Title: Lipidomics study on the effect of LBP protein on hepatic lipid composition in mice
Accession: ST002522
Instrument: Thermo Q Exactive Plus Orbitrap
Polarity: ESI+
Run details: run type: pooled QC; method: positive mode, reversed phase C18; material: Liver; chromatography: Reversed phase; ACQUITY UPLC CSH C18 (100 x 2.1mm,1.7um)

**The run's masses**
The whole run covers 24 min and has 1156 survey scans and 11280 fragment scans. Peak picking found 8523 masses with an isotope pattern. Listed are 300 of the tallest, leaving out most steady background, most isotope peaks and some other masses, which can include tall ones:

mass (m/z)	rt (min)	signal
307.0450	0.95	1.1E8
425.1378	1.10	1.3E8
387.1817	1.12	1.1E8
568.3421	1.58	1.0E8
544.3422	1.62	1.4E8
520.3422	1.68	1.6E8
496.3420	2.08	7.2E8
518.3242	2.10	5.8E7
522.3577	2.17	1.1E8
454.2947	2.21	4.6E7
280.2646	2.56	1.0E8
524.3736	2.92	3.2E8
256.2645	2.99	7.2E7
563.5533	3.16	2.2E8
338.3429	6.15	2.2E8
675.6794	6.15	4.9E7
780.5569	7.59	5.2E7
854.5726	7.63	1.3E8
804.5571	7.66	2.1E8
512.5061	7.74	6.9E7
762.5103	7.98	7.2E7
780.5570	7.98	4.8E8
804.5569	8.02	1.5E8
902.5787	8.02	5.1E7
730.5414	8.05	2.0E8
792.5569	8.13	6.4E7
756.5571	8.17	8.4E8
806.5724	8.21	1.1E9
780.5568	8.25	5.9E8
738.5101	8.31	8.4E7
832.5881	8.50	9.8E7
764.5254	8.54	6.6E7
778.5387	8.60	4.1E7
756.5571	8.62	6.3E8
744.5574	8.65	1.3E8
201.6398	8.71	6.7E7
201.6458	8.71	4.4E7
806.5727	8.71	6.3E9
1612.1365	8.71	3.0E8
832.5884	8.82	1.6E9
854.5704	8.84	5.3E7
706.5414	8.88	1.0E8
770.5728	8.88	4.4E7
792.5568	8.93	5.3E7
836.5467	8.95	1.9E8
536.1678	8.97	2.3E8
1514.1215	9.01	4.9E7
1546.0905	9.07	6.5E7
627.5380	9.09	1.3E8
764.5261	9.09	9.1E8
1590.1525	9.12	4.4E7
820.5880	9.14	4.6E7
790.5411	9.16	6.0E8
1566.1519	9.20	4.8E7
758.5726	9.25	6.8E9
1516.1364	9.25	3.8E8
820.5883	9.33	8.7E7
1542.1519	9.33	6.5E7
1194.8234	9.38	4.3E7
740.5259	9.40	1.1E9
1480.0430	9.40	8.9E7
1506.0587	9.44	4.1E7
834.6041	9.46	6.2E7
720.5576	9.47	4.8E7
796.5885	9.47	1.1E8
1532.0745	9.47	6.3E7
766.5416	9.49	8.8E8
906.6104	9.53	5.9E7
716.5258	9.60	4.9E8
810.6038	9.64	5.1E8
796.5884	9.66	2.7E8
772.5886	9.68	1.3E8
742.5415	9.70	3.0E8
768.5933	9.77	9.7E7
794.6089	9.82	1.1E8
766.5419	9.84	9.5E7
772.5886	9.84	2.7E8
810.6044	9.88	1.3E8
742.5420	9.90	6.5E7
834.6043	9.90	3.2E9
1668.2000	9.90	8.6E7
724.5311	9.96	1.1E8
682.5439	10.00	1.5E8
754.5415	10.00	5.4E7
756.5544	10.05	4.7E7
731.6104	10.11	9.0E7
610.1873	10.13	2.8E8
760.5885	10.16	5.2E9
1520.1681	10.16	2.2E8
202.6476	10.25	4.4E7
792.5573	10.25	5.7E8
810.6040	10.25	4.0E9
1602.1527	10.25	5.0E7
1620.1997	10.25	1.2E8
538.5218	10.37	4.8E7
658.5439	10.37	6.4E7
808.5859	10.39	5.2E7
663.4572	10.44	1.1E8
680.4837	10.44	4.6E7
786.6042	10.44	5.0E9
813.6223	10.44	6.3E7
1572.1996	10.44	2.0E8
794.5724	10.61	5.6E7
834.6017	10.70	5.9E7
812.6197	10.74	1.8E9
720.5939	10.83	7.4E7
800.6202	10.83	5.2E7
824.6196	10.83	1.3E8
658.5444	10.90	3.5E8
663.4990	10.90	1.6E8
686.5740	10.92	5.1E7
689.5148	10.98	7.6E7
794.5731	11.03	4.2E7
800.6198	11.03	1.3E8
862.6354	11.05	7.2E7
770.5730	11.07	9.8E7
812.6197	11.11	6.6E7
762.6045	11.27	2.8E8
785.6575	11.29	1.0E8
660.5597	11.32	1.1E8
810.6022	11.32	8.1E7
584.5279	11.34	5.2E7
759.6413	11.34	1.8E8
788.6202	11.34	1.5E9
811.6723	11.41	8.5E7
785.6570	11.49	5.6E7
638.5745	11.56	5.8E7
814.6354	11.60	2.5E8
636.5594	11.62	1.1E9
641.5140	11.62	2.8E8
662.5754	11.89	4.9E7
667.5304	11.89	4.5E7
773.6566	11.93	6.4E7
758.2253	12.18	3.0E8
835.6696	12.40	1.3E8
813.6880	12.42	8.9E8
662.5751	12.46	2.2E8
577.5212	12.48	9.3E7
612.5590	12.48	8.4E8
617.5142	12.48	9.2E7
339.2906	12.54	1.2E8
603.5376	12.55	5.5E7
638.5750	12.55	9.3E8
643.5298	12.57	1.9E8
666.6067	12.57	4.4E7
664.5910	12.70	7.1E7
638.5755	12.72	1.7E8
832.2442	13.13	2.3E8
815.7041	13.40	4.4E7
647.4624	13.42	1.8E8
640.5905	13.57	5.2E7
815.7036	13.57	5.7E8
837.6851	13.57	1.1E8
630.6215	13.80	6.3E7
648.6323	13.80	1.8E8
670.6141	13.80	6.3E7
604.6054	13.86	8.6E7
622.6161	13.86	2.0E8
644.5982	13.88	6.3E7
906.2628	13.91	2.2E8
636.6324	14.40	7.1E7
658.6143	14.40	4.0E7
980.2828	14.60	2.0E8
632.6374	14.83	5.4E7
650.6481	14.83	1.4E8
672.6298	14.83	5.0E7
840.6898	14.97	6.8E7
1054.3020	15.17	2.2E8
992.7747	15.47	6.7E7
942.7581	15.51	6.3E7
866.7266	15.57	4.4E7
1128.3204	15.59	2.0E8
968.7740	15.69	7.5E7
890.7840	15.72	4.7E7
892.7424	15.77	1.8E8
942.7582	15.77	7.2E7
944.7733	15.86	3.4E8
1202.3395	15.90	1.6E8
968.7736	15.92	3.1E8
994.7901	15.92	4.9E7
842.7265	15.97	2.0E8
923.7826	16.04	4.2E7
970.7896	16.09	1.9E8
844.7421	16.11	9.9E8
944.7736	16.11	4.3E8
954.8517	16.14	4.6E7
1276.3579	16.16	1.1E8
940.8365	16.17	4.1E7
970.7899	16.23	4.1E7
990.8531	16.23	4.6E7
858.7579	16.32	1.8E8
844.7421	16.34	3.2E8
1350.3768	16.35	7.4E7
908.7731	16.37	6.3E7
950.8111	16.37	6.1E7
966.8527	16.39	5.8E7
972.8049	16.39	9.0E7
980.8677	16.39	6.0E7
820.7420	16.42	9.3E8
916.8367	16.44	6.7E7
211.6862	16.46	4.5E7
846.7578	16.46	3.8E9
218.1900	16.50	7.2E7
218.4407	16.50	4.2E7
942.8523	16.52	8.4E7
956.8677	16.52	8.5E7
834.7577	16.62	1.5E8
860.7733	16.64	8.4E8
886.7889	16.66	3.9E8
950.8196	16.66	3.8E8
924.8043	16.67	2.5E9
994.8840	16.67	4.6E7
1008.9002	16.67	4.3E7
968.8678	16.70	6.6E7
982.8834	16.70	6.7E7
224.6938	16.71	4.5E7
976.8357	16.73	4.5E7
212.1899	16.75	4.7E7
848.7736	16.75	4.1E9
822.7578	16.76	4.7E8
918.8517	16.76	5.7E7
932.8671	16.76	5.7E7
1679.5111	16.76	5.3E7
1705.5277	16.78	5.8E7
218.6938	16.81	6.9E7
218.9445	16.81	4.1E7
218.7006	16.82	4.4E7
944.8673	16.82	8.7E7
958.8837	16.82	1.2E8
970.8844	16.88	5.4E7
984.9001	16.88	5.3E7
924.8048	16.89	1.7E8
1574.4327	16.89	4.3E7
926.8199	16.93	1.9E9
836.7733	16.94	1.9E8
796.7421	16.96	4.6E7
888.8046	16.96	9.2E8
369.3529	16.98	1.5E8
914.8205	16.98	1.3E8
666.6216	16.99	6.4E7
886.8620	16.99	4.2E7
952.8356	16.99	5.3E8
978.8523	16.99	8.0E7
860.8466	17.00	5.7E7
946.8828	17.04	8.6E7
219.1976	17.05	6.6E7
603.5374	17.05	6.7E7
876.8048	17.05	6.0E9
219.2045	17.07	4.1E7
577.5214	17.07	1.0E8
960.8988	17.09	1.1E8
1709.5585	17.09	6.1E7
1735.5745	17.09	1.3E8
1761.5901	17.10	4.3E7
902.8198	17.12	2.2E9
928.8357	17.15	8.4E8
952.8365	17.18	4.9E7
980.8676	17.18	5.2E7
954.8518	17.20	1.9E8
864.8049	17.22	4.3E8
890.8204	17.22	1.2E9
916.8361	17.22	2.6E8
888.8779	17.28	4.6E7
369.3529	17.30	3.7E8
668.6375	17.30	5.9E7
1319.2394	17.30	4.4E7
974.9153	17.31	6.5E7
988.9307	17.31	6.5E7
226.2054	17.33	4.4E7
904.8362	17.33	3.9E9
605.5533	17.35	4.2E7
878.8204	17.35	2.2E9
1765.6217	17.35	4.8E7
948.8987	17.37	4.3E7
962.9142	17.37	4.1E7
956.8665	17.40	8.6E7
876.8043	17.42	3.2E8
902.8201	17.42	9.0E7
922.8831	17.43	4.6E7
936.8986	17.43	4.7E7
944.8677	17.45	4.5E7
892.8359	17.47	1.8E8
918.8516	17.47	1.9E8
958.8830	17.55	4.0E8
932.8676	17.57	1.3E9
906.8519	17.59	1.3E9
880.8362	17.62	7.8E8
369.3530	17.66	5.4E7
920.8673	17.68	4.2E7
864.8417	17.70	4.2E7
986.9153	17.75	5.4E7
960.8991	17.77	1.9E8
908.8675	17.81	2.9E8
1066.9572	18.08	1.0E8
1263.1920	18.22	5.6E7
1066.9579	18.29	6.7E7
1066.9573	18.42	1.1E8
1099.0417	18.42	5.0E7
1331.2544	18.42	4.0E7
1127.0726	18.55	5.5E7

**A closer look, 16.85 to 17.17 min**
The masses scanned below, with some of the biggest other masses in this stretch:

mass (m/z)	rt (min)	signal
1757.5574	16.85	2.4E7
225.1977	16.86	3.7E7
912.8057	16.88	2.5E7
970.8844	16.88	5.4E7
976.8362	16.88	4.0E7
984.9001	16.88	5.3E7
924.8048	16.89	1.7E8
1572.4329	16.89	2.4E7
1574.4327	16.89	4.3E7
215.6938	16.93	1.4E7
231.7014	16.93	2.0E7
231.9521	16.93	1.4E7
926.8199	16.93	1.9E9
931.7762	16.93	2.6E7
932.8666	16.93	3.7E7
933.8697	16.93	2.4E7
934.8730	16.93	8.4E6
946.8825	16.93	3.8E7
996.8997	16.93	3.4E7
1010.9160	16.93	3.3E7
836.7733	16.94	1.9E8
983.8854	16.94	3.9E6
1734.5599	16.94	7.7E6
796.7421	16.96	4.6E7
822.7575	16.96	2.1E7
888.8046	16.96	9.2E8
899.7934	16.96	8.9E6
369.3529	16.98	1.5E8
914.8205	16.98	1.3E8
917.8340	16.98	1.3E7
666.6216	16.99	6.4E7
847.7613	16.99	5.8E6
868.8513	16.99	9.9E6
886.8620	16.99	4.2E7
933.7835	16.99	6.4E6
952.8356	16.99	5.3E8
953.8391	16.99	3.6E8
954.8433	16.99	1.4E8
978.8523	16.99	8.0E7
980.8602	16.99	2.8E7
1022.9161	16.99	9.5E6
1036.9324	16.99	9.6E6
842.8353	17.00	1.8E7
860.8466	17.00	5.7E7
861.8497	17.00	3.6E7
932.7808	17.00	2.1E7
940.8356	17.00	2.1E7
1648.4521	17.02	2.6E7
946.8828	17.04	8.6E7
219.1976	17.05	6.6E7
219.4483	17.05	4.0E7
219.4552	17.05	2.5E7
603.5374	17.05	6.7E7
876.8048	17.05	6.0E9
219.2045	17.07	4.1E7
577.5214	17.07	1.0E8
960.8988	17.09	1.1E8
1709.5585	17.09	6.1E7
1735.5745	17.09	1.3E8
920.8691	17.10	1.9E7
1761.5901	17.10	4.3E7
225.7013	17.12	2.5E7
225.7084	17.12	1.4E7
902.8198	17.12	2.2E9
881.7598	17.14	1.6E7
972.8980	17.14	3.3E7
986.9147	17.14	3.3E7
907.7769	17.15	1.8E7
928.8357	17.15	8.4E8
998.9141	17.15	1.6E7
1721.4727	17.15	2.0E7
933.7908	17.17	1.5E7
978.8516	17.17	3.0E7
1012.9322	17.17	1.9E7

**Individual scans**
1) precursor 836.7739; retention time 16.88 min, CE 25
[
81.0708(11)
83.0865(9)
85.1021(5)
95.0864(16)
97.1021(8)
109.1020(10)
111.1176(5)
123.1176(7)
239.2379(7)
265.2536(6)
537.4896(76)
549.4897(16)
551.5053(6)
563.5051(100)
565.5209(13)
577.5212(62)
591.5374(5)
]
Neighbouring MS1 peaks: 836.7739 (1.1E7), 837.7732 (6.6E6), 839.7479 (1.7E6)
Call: Lipid: TG 49:1 (C52H98O6, [M+NH4]+).
Peak assignments:
591.5374 C38H71O4+
123.1176 C9H15+
111.1176 C8H15+
109.1020 C8H13+
97.1021 C7H13+
95.0864 C7H11+
85.1021 C6H13+
83.0865 C6H11+
81.0708 C6H9+

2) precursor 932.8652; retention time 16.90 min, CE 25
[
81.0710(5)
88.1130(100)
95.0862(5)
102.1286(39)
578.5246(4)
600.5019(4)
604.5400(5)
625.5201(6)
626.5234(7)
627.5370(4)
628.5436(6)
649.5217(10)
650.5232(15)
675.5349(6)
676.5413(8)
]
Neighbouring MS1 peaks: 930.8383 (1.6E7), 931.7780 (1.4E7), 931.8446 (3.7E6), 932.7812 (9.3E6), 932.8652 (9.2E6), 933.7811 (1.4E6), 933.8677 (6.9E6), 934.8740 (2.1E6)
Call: Composition C59H114NO6+; not identified further. Estimated probability 0.95. Likely class: Glycerolipids. A better scan would help confirm this. The spectrum may be mixed.
Peak assignments:
95.0862 C7H11+
81.0710 C6H9+

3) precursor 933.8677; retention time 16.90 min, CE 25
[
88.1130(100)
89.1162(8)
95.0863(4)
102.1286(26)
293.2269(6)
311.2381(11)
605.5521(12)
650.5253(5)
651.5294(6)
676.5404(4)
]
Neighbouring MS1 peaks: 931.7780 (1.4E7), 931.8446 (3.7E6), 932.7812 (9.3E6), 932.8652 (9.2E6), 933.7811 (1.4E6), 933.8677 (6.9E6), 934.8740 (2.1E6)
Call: Composition C59H114NO6+; not identified further. Estimated probability 0.91. Likely class: Glycerolipids. The selected precursor is its M+1 isotope peak.

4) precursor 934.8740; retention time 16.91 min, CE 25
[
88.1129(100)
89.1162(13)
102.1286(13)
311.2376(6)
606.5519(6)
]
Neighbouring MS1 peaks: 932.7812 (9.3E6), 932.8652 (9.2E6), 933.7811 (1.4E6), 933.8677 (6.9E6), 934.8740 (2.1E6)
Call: Tentative composition C59H114NO6+. Estimated probability 0.88. Likely class: Glycerolipids. The selected precursor is its M+2 isotope peak.

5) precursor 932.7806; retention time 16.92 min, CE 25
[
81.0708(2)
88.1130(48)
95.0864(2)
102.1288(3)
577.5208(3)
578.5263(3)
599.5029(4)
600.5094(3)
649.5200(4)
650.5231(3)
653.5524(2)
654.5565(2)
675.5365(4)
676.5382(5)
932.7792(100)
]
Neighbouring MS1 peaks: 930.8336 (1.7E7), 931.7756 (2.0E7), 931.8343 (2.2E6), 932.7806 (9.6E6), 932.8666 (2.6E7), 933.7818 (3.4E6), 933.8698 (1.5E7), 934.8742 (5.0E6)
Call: Composition C59H104NaO6+; not identified further. The selected precursor is its M+1 isotope peak. The spectrum may be mixed.

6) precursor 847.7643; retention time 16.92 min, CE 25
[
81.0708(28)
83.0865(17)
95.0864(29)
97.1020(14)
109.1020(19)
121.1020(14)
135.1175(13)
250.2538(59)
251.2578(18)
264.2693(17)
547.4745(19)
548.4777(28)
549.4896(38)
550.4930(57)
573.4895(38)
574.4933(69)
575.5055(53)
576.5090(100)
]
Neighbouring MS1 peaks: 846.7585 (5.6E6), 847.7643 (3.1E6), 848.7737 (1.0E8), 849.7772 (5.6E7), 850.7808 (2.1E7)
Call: Composition C53H100NO6+; not identified further. The selected precursor is its M+1 isotope peak.

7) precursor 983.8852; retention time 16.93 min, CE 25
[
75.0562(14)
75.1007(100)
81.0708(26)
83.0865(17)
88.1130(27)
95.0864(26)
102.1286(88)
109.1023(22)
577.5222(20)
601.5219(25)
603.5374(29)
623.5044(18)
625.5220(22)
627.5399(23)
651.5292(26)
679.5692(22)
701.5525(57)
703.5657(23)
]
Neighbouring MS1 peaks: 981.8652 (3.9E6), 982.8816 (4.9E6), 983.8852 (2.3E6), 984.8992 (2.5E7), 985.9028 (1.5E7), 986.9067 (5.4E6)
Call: Tentative composition C63H116NO6+. Estimated probability 0.87. Likely class: Glycerolipids. The selected precursor is its M+1 isotope peak.

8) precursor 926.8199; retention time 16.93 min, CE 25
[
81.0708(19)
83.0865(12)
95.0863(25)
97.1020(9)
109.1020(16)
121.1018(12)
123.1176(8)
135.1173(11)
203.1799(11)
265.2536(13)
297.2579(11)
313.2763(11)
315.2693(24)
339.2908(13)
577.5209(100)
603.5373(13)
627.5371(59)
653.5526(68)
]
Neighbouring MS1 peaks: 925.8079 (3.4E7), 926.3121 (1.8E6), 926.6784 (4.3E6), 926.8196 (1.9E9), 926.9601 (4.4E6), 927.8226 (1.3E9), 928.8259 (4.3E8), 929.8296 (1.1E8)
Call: Lipid: TG 56:5 (C59H104O6, [M+NH4]+).
Peak assignments:
603.5373 C39H71O4+
339.2908 C21H39O3+
313.2763 C19H37O3+
135.1173 C10H15+
123.1176 C9H15+
109.1020 C8H13+
97.1020 C7H13+
95.0863 C7H11+
83.0865 C6H11+
81.0708 C6H9+

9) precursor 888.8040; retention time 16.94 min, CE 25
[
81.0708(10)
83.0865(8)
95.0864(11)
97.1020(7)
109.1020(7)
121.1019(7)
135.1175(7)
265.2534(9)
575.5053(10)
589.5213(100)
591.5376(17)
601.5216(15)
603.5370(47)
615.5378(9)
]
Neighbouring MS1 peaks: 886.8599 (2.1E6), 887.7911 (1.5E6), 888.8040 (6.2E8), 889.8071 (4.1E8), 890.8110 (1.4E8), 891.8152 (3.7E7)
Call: Level 3: TG 53:3 | C56H102O6 | [M+NH4]+.
Peak assignments:
615.5378 C40H71O4+
601.5216 C39H69O4+
591.5376 C38H71O4+
135.1175 C10H15+
109.1020 C8H13+
97.1020 C7H13+
95.0864 C7H11+
83.0865 C6H11+
81.0708 C6H9+

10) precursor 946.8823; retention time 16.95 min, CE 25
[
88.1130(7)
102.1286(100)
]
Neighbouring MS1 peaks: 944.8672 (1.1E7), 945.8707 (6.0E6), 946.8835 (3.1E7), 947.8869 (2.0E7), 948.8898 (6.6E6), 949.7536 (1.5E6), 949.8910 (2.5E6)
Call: Tentative composition C60H116NO6+. A better scan would help confirm this. Estimated probability 0.82.

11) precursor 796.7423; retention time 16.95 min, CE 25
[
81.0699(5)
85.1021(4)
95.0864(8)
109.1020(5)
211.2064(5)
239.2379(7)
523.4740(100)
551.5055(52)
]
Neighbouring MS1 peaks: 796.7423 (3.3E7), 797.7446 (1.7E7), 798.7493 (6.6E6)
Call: [M+NH4]+ of TG 46:0, C49H94O6 (rule-based lipid annotation). Only the total of carbons and double bonds is known.
Peak assignments:
109.1020 C8H13+
95.0864 C7H11+
85.1021 C6H13+
81.0699 C6H9+

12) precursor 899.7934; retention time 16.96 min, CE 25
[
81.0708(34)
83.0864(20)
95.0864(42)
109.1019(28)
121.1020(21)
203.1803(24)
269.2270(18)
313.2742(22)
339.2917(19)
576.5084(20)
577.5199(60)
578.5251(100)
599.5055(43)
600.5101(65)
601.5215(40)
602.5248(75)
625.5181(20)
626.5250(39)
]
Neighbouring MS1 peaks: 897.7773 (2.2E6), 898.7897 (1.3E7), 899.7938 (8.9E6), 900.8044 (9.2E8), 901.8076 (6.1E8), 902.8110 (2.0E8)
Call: Composition C57H104NO6+; not identified further. The selected precursor is its M+1 isotope peak.

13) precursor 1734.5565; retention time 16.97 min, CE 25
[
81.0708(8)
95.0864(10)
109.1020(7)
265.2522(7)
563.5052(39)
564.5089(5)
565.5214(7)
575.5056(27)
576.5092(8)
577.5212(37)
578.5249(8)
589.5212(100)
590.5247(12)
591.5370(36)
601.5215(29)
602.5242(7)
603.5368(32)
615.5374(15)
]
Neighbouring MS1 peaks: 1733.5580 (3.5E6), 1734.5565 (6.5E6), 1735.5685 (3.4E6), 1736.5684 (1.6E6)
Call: Composition C114H205O10+; not identified further. Another ion of the same compound would help confirm this. Some main peaks are unassigned, so the spectrum may be mixed.

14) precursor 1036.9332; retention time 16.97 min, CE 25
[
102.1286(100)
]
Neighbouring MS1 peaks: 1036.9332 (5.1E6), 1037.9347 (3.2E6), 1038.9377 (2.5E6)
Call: Tentative composition C67H122NO6+. A better scan would help confirm this. Estimated probability 0.80.

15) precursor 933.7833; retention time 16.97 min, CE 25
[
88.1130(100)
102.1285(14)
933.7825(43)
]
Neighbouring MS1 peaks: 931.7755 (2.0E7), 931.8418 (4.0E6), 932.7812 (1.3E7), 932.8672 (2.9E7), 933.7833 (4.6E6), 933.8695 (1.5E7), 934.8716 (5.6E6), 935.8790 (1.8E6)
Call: Composition C59H104NaO6+; not identified further. The selected precursor is its M+2 isotope peak. The spectrum may be mixed.

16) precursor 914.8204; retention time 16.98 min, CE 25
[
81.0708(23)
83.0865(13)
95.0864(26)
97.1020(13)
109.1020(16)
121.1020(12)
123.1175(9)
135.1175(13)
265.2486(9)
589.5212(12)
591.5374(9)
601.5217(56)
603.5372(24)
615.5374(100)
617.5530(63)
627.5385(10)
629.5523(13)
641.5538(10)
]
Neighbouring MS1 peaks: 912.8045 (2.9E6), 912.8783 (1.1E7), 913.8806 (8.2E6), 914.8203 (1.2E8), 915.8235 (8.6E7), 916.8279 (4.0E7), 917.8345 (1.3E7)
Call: [M+NH4]+ of TG 55:4, C58H104O6 (rule-based lipid annotation).
Peak assignments:
641.5538 C42H73O4+
627.5385 C41H71O4+
617.5530 C40H73O4+
615.5374 C40H71O4+
603.5372 C39H71O4+
601.5217 C39H69O4+
591.5374 C38H71O4+
135.1175 C10H15+
123.1175 C9H15+
109.1020 C8H13+
97.1020 C7H13+
95.0864 C7H11+
83.0865 C6H11+
81.0708 C6H9+

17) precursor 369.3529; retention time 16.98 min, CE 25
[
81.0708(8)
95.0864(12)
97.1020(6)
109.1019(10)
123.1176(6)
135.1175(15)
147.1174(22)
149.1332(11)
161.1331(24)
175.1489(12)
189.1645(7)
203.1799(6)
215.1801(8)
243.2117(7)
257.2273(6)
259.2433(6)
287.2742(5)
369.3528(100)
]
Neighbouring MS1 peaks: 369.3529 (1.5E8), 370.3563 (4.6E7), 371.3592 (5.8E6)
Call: Tentatively 5-beta-cholestan-3-beta,6-beta-diol, CC(C)CCCC(C)C1CCC2C3CC(O)C4CC(O)CCC4(C)C3CCC12C or a related isomer (C27H48O2, [M+H-2H2O]+). Estimated probability 0.68. Likely class: Steroids and steroid derivatives.
Peak assignments:
369.3528 precursor
259.2433 C19H31+ (C8H14 lost)
189.1645 C14H21+ (C13H24 lost)
175.1489 C13H19+ (C14H26 lost)
161.1331 C12H17+
149.1332 C11H17+
147.1174 C11H15+
135.1175 C10H15+
123.1176 C9H15+
109.1019 C8H13+
97.1020 C7H13+
95.0864 C7H11+
81.0708 C6H9+

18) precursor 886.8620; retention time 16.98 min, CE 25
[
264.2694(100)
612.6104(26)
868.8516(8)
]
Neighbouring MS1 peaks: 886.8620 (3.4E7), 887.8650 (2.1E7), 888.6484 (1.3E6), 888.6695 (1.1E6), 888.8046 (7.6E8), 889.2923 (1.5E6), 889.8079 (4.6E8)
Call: Tentative composition C58H112NO4+.

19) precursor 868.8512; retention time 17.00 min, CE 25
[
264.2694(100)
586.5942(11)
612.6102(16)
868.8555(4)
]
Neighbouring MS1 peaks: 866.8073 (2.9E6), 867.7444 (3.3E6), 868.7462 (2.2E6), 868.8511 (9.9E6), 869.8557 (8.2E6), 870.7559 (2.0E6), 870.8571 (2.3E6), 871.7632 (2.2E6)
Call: Tentative composition C58H110NO3+. Another ion of the same compound would help confirm this.

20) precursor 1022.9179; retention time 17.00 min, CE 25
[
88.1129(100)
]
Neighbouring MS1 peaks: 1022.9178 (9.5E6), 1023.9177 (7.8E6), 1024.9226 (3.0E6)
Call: Tentative composition C66H120NO6+. A better scan would help confirm this. Estimated probability 0.76.

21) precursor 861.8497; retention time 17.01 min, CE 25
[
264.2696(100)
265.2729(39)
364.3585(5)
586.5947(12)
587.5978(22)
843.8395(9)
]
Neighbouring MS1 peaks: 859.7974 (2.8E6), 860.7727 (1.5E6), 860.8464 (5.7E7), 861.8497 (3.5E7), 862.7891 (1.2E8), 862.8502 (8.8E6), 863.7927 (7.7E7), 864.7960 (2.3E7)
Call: Composition C56H110NO4+; not identified further. The selected precursor is its M+1 isotope peak.

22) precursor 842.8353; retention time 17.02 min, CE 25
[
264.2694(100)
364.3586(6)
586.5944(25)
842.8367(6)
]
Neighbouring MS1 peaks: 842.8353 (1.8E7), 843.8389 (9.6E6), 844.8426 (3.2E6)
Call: Composition C56H108NO3+; not identified further. Another ion of the same compound would help confirm this.

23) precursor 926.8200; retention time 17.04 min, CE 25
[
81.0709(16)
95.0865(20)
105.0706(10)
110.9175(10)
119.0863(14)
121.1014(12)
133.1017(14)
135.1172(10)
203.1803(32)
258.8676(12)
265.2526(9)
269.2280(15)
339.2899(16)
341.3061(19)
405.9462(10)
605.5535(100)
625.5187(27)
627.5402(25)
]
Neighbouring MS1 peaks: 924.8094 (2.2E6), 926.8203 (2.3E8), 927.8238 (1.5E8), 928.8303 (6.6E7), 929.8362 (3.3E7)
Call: Tentative composition C59H108NO6+.
Peak assignments:
627.5402 C41H71O4+
605.5535 C39H73O4+
269.2280 C20H29+
203.1803 C15H23+
135.1172 C10H15+
133.1017 C10H13+
119.0863 C9H11+
105.0706 C8H9+
95.0865 C7H11+
81.0709 C6H9+

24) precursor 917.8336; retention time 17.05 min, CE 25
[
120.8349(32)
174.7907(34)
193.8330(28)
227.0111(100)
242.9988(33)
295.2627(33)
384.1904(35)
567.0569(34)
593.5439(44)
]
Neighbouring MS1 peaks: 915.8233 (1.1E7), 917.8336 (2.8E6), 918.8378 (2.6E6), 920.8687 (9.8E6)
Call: Tentative composition C57H109N2O6+. Another ion of the same compound would help confirm this.

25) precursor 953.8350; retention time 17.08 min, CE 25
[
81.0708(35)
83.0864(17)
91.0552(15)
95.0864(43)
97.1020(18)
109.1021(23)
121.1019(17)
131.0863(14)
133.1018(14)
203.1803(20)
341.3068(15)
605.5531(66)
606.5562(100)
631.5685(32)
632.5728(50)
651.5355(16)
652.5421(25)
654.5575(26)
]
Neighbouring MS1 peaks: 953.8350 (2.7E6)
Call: Low-mass fragments fit 133.1018 C10H13+, 131.0863 C10H11+, 109.1021 C8H13+, 97.1020 C7H13+, 95.0864 C7H11+, 91.0552 C7H7+, 83.0864 C6H11+, 81.0708 C6H9+.

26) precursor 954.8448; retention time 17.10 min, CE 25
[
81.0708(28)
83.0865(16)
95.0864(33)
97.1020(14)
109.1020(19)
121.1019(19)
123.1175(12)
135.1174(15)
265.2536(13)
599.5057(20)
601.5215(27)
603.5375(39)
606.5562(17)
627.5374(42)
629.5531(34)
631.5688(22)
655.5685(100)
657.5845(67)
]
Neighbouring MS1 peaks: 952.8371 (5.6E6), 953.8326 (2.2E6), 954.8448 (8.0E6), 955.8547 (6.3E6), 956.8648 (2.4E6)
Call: Composition C61H110NO6+; not identified further. Estimated probability 0.98. Likely class: Glycerolipids. The selected precursor is its M+2 isotope peak.

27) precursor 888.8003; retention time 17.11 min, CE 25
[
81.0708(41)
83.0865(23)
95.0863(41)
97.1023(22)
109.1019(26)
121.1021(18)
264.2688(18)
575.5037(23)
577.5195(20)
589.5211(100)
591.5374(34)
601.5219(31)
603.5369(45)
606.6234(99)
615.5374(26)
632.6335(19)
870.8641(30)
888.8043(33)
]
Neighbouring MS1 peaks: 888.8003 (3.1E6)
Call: Tentative composition C54H107NNaO6+. Another ion of the same compound would help confirm this. Estimated probability 0.60.
Peak assignments:
888.8043 precursor
615.5374 C38H72NaO4+
606.6234 C40H80NO2+
603.5369 C37H72NaO4+
601.5219 C37H70NaO4+
589.5211 C36H70NaO4+
577.5195 C35H70NaO4+
575.5037 C35H68NaO4+
264.2688 C16H35NNa+
109.1019 C8H13+
97.1023 C7H13+
95.0863 C7H11+
83.0865 C6H11+
81.0708 C6H9+

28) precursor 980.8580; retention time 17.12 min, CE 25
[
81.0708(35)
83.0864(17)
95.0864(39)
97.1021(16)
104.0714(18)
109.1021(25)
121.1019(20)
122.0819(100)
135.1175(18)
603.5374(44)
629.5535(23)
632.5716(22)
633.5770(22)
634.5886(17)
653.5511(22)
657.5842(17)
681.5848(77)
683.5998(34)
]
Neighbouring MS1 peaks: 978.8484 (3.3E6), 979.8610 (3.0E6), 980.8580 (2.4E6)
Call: Low-mass fragments fit 135.1175 C10H15+, 122.0819 C4H12NO3+, 109.1021 C8H13+, 104.0714 C4H10NO2+, 97.1021 C7H13+, 95.0864 C7H11+, 83.0864 C6H11+, 81.0708 C6H9+.

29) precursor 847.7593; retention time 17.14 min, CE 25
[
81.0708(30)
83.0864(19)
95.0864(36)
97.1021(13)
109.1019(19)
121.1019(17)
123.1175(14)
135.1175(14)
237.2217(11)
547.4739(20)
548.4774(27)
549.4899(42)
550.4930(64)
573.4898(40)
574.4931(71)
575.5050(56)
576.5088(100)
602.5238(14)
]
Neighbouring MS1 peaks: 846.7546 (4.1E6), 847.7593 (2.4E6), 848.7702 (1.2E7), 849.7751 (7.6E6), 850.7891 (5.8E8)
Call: Composition C53H100NO6+; not identified further. The selected precursor is its M+1 isotope peak.

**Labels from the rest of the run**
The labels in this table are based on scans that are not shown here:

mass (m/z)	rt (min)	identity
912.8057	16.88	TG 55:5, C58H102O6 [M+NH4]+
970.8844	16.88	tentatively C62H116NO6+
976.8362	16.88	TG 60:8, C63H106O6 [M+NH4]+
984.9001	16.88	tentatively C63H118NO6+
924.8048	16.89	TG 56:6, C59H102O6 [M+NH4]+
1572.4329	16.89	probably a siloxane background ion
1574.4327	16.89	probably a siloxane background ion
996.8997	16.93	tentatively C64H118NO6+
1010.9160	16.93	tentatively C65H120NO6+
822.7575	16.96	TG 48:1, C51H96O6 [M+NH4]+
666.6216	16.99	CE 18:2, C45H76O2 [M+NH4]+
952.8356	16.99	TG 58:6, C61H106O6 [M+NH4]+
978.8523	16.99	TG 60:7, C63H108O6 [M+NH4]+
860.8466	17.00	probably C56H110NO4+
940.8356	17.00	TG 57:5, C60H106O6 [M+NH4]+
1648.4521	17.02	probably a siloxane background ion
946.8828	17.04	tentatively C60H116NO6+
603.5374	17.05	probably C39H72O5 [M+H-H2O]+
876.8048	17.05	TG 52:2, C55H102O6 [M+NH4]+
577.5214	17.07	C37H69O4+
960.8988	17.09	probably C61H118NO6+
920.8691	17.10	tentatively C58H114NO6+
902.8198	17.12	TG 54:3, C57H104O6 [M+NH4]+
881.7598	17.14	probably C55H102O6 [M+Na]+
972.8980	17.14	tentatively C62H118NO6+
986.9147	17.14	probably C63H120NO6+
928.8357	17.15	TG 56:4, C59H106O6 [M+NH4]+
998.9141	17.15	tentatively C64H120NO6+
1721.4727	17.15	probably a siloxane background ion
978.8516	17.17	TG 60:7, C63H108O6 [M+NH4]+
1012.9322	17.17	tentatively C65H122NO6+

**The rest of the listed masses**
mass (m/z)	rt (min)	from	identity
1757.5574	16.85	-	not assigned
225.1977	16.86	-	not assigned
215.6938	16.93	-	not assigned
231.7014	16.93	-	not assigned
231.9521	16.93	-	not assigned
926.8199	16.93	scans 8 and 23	TG 56:5, C59H104O6 [M+NH4]+
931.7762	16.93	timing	probably [M+Na]+ of the molecule that gives 926.8199 (TG 56:5)
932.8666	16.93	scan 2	probably C59H114NO6+ (the spectrum may be mixed)
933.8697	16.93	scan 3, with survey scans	probably an isotope peak of 932.8666
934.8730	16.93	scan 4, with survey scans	probably an isotope peak of 932.8666
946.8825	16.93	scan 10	tentatively C60H116NO6+
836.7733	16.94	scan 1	TG 49:1, C52H98O6 [M+NH4]+
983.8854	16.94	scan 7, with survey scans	probably an isotope peak of 982.8818
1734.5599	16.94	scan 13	probably C114H205O10+ (the spectrum may be mixed)
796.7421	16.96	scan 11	TG 46:0, C49H94O6 [M+NH4]+
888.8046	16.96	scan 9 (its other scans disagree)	TG 53:3, C56H102O6 [M+NH4]+
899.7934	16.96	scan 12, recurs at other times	perhaps an isotope peak of C57H104NO6+ (perhaps background, or a peak's tail)
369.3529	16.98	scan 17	tentatively 5-beta-cholestan-3-beta,6-beta-diol or an isomer, C27H48O2 [M+H-2H2O]+
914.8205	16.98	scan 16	TG 55:4, C58H104O6 [M+NH4]+
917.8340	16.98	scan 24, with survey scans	probably an isotope peak of 914.8205, and not the ion that its scan alone suggests
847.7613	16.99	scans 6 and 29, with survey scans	probably an isotope peak of 846.7582
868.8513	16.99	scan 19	tentatively C58H110NO3+
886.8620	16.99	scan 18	tentatively C58H112NO4+
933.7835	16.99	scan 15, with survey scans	probably an isotope peak of 932.7808
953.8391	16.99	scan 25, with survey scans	probably an isotope peak of 952.8356
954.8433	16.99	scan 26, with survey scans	probably an isotope peak of 952.8356
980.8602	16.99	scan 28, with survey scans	probably an isotope peak of 978.8523
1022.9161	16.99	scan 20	tentatively C66H120NO6+
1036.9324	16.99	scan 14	tentatively C67H122NO6+
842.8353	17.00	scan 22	probably C56H108NO3+
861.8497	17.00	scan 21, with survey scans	probably an isotope peak of 860.8466
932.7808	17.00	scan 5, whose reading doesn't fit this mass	not assigned
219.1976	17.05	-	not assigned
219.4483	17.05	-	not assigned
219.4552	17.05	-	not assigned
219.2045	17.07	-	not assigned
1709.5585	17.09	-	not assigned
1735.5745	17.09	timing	probably [2M+NH4]+ of the molecule that gives 876.8048 (TG 52:2)
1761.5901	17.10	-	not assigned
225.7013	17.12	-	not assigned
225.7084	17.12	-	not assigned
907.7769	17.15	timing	probably [M+Na]+ of the molecule that gives 902.8198 (TG 54:3)
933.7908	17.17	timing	probably [M+Na]+ of the molecule that gives 928.8357 (TG 56:4)

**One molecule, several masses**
- At 16.93 min, 2 masses probably come from one molecule, TG 56:5 (C59H104O6): 926.8199 [M+NH4]+ and 931.7762 [M+Na]+.
- At 17.05 min, 2 masses probably come from one molecule, TG 52:2 (C55H102O6): 876.8048 [M+NH4]+ and 1735.5745 [2M+NH4]+.
- At 17.12 min, 2 masses probably come from one molecule, TG 54:3 (C57H104O6): 902.8198 [M+NH4]+ and 907.7769 [M+Na]+.
- At 17.15 min, 2 masses probably come from one molecule, TG 56:4 (C59H106O6): 928.8357 [M+NH4]+ and 933.7908 [M+Na]+.